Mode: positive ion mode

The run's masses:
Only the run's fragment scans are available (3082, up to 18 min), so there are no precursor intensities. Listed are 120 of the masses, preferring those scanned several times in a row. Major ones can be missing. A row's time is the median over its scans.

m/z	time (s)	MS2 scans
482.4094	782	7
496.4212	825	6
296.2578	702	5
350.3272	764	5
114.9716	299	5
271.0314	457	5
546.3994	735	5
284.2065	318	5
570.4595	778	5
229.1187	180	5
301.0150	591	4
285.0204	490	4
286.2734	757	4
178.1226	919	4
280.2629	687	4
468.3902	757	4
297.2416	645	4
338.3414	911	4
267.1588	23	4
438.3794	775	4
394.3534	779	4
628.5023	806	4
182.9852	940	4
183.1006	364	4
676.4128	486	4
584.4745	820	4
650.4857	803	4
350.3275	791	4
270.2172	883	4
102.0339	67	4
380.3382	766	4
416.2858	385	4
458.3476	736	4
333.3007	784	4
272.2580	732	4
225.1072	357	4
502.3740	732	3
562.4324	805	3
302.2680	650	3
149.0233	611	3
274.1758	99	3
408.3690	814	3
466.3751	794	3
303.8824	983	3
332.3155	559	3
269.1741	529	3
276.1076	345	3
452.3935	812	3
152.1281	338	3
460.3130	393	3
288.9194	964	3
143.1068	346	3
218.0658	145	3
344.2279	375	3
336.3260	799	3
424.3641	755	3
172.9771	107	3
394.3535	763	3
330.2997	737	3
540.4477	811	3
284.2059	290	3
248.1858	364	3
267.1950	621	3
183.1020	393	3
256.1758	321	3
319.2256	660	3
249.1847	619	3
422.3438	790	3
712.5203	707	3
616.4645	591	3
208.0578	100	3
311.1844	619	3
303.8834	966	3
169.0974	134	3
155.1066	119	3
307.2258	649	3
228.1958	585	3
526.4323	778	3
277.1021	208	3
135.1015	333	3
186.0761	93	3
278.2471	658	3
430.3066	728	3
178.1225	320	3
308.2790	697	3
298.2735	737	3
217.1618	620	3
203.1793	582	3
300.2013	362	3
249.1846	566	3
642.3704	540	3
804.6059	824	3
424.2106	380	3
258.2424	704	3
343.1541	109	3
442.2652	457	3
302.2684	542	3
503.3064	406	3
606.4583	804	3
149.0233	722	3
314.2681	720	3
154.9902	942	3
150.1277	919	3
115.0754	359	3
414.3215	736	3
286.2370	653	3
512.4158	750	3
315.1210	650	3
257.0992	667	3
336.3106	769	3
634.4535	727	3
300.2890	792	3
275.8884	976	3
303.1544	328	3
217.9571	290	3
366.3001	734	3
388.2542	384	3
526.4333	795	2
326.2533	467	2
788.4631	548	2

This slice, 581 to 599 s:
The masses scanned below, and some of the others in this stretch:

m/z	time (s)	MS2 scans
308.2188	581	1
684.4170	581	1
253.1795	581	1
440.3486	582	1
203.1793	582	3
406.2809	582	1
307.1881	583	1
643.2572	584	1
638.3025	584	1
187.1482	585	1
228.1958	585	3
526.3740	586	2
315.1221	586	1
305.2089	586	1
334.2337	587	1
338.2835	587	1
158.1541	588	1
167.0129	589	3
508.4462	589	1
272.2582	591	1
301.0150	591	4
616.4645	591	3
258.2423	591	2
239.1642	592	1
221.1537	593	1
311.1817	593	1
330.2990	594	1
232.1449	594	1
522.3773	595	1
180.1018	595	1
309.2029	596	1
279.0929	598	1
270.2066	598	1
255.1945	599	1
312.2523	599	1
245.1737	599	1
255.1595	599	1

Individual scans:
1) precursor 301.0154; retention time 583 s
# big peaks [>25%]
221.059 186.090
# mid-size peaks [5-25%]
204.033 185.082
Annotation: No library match. Formula candidates: C10H10ClN4O3S+, score 0.34. Neutral losses: SO3 to 221.059.

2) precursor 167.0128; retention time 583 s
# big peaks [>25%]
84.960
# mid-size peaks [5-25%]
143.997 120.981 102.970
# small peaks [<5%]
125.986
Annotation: Reads as inorganic or metal-containing ion. Estimated probability 0.80.

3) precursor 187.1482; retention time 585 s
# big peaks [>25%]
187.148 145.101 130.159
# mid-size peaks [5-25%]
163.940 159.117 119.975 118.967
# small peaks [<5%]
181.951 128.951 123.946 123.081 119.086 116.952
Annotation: Tentative composition C14H19+. The call may need more than this one scan. Estimated probability 0.76.
Peak assignments: 187.148 = C14H19+ precursor; 159.117 = C12H15+ loss of C2H4; 145.101 = C11H13+ loss of C3H6; 119.086 = C9H11+ loss of C5H8

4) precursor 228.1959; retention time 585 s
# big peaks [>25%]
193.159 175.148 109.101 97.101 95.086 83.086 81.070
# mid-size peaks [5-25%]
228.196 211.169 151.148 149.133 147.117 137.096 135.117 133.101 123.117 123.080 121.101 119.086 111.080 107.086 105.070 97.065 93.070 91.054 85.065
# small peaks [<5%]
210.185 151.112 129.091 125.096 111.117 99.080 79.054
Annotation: The ion is C13H26NO2+. Estimated probability 1.00.
Peak assignments: 228.196 = C13H26NO2+ precursor; 211.169 = C13H23O2+ loss of NH3; 193.159 = C13H21O+ loss of H2O + NH3; 175.148 = C13H19+ loss of 2 H2O + NH3; 151.148 = C11H19+ loss of C2H7NO2; 151.112 = C10H15O+; 149.133 = C11H17+; 147.117 = C11H15+; 135.117 = C10H15+; 133.101 = C10H13+; 123.117 = C9H15+; 123.080 = C8H11O+; 121.101 = C9H13+; 119.086 = C9H11+; 111.117 = C8H15+; 111.080 = C7H11O+; 109.101 = C8H13+; 107.086 = C8H11+; 105.070 = C8H9+; 99.080 = C6H11O+; 97.101 = C7H13+; 97.065 = C6H9O+; 95.086 = C7H11+; 93.070 = C7H9+; 91.054 = C7H7+; 85.065 = C5H9O+; 83.086 = C6H11+; 81.070 = C6H9+; 79.054 = C6H7+

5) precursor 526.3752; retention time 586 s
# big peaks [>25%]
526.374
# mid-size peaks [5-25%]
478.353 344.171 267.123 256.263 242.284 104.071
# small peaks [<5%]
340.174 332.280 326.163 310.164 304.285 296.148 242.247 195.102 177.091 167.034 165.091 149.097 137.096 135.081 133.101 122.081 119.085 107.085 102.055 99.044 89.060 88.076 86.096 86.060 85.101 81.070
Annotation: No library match. Formula candidates: C29H52NO7+, score 0.37. Fragments with one fitting formula: 149.097 C10H13O+, 135.081 C9H11O+, 133.101 C10H13+, 122.081 C4H12NO3+, 119.085 C9H11+, 104.071 C4H10NO2+, 88.076 C4H10NO+, 86.096 C5H12N+, 86.060 C4H8NO+.

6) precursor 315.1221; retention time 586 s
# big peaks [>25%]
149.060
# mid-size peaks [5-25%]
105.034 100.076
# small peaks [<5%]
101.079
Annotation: [M+H]+ of C18H18O5; probably Diethylene glycol dibenzoate, O=C(OCCOCCOC(=O)c1ccccc1)c1ccccc1 or a near isomer. Estimated probability 0.88.
Chance of each structure for C18H18O5 [M+H]+: Diethylene glycol dibenzoate, O=C(OCCOCCOC(=O)c1ccccc1)c1ccccc1 (41%); not listed (59%)
Peak assignments: 149.060 = C9H9O2+; 105.034 = C7H5O+

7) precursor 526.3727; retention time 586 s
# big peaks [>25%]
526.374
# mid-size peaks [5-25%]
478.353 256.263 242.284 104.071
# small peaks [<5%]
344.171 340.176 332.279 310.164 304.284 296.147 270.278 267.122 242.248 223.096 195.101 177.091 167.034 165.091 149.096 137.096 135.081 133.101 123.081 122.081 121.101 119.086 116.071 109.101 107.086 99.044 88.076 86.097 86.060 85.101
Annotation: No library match. Formula candidates: C29H52NO7+, score 0.69. Assuming C29H52NO7+: assigned ions: 478.353 C28H48NO5+, 344.171 C16H26NO7+, 340.176 C17H26NO6+, 332.279 C18H38NO4+, 310.164 C16H24NO5+, 304.284 C17H38NO3+, 267.122 C14H19O5+, 256.263 C16H34NO+, 242.284 C16H36N+, 242.248 C15H32NO+, 223.096 C12H15O4+, 195.101 C11H15O3+, 177.091 C11H13O2+, 167.034 C8H7O4+, 165.091 C10H13O2+, 149.096 C10H13O+, 137.096 C9H13O+, 135.081 C9H11O+, 133.101 C10H13+, 123.081 C8H11O+, 122.081 C4H12NO3+, 121.101 C9H13+, 119.086 C9H11+, 116.071 C5H10NO2+, 109.101 C8H13+, 104.071 C4H10NO2+, 99.044 C5H7O2+, 88.076 C4H10NO+, 86.097 C5H12N+, 86.060 C4H8NO+.

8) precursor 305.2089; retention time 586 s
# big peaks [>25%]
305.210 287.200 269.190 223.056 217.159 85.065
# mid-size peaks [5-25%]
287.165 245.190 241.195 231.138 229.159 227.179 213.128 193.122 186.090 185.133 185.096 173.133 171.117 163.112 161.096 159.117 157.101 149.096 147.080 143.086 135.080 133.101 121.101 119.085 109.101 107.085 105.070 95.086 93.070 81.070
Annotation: Ion C19H29O3+, likely [M+H]+ of C19H28O3; structure open. Estimated probability 0.74.
Peak assignments: 305.210 = C19H29O3+ precursor; 287.200 = C19H27O2+ loss of H2O; 269.190 = C19H25O+ loss of 2 H2O; 245.190 = C17H25O+ loss of C2H4O2; 241.195 = C18H25+ loss of CH2O2 + H2O; 231.138 = C15H19O2+ loss of C4H10O; 229.159 = C16H21O+ loss of C3H8O2; 227.179 = C17H23+ loss of C2H6O3; 217.159 = C15H21O+ loss of C4H8O2; 193.122 = C12H17O2+; 185.133 = C14H17+; 173.133 = C13H17+; 171.117 = C13H15+; 163.112 = C11H15O+; 161.096 = C11H13O+; 159.117 = C12H15+; 157.101 = C12H13+; 149.096 = C10H13O+; 147.080 = C10H11O+; 143.086 = C11H11+; 135.080 = C9H11O+; 133.101 = C10H13+; 121.101 = C9H13+; 119.085 = C9H11+; 109.101 = C8H13+; 107.085 = C8H11+; 105.070 = C8H9+; 95.086 = C7H11+; 93.070 = C7H9+; 85.065 = C5H9O+; 81.070 = C6H9+

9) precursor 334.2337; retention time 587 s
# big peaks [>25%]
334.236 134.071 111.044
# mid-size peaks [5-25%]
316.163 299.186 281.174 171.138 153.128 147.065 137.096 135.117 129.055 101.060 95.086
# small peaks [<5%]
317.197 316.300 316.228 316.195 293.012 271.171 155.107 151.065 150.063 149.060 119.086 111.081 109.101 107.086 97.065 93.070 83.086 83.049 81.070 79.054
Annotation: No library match. Formula candidates: C15H32N3O5+, score 0.23. Fragments with one fitting formula: 171.138 C10H19O2+, 153.128 C10H17O+, 135.117 C10H15+, 119.086 C9H11+, 109.101 C8H13+, 107.086 C8H11+, 101.060 C5H9O2+, 95.086 C7H11+, 93.070 C7H9+, 83.049 C5H7O+, 81.070 C6H9+.

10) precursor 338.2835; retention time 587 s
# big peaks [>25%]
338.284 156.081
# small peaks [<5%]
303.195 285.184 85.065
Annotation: Tentative composition C24H36N+. Estimated probability 0.80.
Chance of each structure for C24H35N [M+H]+: 2,2-dihexyl-1,3-dihydrobenzo[de]quinoline, CCCCCCC1(CCCCCC)Cc2cccc3cccc(c23)N1 (9%); 2-methyl-2-undecyl-1,3-dihydrobenzo[de]quinoline, CCCCCCCCCCCC1(C)Cc2cccc3cccc(c23)N1 (4%); not listed (87%)
Peak assignments: 338.284 = C24H36N+ precursor; 156.081 = C11H10N+

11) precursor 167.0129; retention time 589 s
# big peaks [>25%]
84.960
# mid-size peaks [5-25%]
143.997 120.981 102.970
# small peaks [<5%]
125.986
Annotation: Reads as inorganic or metal-containing ion. Estimated probability 0.80.

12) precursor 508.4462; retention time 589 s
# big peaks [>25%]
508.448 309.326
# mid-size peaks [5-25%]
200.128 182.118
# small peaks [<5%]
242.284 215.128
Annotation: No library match. Formula candidates: C30H58N3O3+, score 0.46.

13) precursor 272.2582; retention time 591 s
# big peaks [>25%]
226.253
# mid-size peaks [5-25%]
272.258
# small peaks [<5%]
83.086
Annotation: Tentatively 2-aminohexadecanoic acid, CCCCCCCCCCCCCCC(N)C(=O)O or a related isomer (C16H33NO2, [M+H]+). Estimated probability 0.52.
Peak assignments: 272.258 = C16H34NO2+ precursor; 226.253 = C15H32N+ loss of CH2O2

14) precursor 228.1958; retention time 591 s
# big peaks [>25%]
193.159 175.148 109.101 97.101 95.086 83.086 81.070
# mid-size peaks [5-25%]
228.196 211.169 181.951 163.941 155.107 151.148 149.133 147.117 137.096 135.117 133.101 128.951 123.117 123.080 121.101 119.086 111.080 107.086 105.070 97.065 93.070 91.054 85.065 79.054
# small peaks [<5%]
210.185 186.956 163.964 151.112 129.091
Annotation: The ion is C13H26NO2+. Estimated probability 1.00.
Peak assignments: 228.196 = C13H26NO2+ precursor; 211.169 = C13H23O2+ loss of NH3; 193.159 = C13H21O+ loss of H2O + NH3; 175.148 = C13H19+ loss of 2 H2O + NH3; 155.107 = C9H15O2+ loss of C4H11N; 151.148 = C11H19+ loss of C2H7NO2; 151.112 = C10H15O+; 149.133 = C11H17+; 147.117 = C11H15+; 135.117 = C10H15+; 133.101 = C10H13+; 123.117 = C9H15+; 123.080 = C8H11O+; 121.101 = C9H13+; 119.086 = C9H11+; 111.080 = C7H11O+; 109.101 = C8H13+; 107.086 = C8H11+; 105.070 = C8H9+; 97.101 = C7H13+; 97.065 = C6H9O+; 95.086 = C7H11+; 93.070 = C7H9+; 91.054 = C7H7+; 85.065 = C5H9O+; 83.086 = C6H11+; 81.070 = C6H9+; 79.054 = C6H7+

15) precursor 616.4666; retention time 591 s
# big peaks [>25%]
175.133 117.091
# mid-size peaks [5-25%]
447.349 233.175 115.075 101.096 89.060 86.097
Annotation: PPG (10), CC(O)COC(C)COC(C)COC(C)COC(C)COC(C)COC(C)COC(C)COC(C)COC(C)CO or a close isomer (C30H62O11, [M+NH4]+). Estimated probability 0.93.
Chance of each structure for C30H62O11 [M+NH4]+: PPG (10), CC(O)COC(C)COC(C)COC(C)COC(C)COC(C)COC(C)COC(C)COC(C)COC(C)CO (47%); CC(O)COC(C)COC(C)COC(C)COC(C)COCC(C)OCC(C)OCC(C)OCC(C)OCC(C)O (10%); not listed (43%)
Peak assignments: 233.175 = C12H25O4+; 175.133 = C9H19O3+; 117.091 = C6H13O2+; 115.075 = C6H11O2+; 101.096 = C6H13O+; 89.060 = C4H9O2+

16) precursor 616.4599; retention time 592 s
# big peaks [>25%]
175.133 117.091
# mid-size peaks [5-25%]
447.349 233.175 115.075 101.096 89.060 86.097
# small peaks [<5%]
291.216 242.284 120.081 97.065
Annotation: PPG (10), CC(O)COC(C)COC(C)COC(C)COC(C)COC(C)COC(C)COC(C)COC(C)COC(C)CO or a close isomer (C30H62O11, [M+NH4]+). Estimated probability 0.93.
Chance of each structure for C30H62O11 [M+NH4]+: PPG (10), CC(O)COC(C)COC(C)COC(C)COC(C)COC(C)COC(C)COC(C)COC(C)COC(C)CO (47%); CC(O)COC(C)COC(C)COC(C)COC(C)COCC(C)OCC(C)OCC(C)OCC(C)OCC(C)O (10%); not listed (43%)
Peak assignments: 291.216 = C15H31O5+; 233.175 = C12H25O4+; 175.133 = C9H19O3+; 117.091 = C6H13O2+; 115.075 = C6H11O2+; 101.096 = C6H13O+; 89.060 = C4H9O2+

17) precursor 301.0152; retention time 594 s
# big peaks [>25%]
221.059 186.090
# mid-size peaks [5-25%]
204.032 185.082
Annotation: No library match. Formula candidates: C10H10ClN4O3S+, score 0.35. Neutral losses: SO3 to 221.059.

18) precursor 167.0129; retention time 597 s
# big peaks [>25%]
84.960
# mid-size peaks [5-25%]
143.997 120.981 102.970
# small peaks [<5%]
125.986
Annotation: Reads as inorganic or metal-containing ion. Estimated probability 0.80.

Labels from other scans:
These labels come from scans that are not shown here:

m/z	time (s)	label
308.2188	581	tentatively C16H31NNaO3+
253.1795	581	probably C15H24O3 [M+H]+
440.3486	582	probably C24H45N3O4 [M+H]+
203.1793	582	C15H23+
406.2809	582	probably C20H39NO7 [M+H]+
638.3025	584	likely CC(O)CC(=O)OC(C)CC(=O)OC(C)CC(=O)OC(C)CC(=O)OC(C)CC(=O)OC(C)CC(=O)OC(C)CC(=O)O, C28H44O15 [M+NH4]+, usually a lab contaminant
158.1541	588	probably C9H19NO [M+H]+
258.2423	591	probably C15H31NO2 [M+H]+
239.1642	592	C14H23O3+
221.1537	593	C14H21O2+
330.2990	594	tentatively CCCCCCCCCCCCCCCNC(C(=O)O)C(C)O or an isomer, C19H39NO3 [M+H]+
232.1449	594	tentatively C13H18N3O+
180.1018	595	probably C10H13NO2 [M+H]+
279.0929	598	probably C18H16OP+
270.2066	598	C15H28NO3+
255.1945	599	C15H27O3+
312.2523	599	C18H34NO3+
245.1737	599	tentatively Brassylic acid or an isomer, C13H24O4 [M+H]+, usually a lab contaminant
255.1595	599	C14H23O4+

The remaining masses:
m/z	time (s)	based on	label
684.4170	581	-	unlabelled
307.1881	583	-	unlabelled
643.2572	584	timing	probably [M+Na]+ of the molecule that gives 638.3025 (C28H44O15), usually a lab contaminant
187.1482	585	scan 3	tentatively C14H19+
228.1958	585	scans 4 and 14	C13H26NO2+
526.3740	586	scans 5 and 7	unlabelled
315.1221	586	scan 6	likely Diethylene glycol dibenzoate or an isomer, C18H18O5 [M+H]+, usually a lab contaminant
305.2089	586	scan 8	probably C19H28O3 [M+H]+
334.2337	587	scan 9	unlabelled
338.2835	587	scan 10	tentatively C24H36N+
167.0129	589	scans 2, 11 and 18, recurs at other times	probably an inorganic or metal-containing ion (perhaps background, or a peak's tail)
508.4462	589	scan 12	unlabelled
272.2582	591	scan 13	tentatively 2-aminohexadecanoic acid or an isomer, C16H33NO2 [M+H]+
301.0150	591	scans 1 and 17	unlabelled
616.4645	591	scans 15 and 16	PPG (10) or an isomer, C30H62O11 [M+NH4]+, usually a lab contaminant
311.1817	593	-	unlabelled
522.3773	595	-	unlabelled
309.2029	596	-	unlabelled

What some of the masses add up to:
- At 584 s, 2 masses probably come from one molecule, likely CC(O)CC(=O)OC(C)CC(=O)OC(C)CC(=O)OC(C)CC(=O)OC(C)CC(=O)OC(C)CC(=O)OC(C)CC(=O)O (C28H44O15), usually a lab contaminant: 638.3025 [M+NH4]+ and 643.2572 [M+Na]+.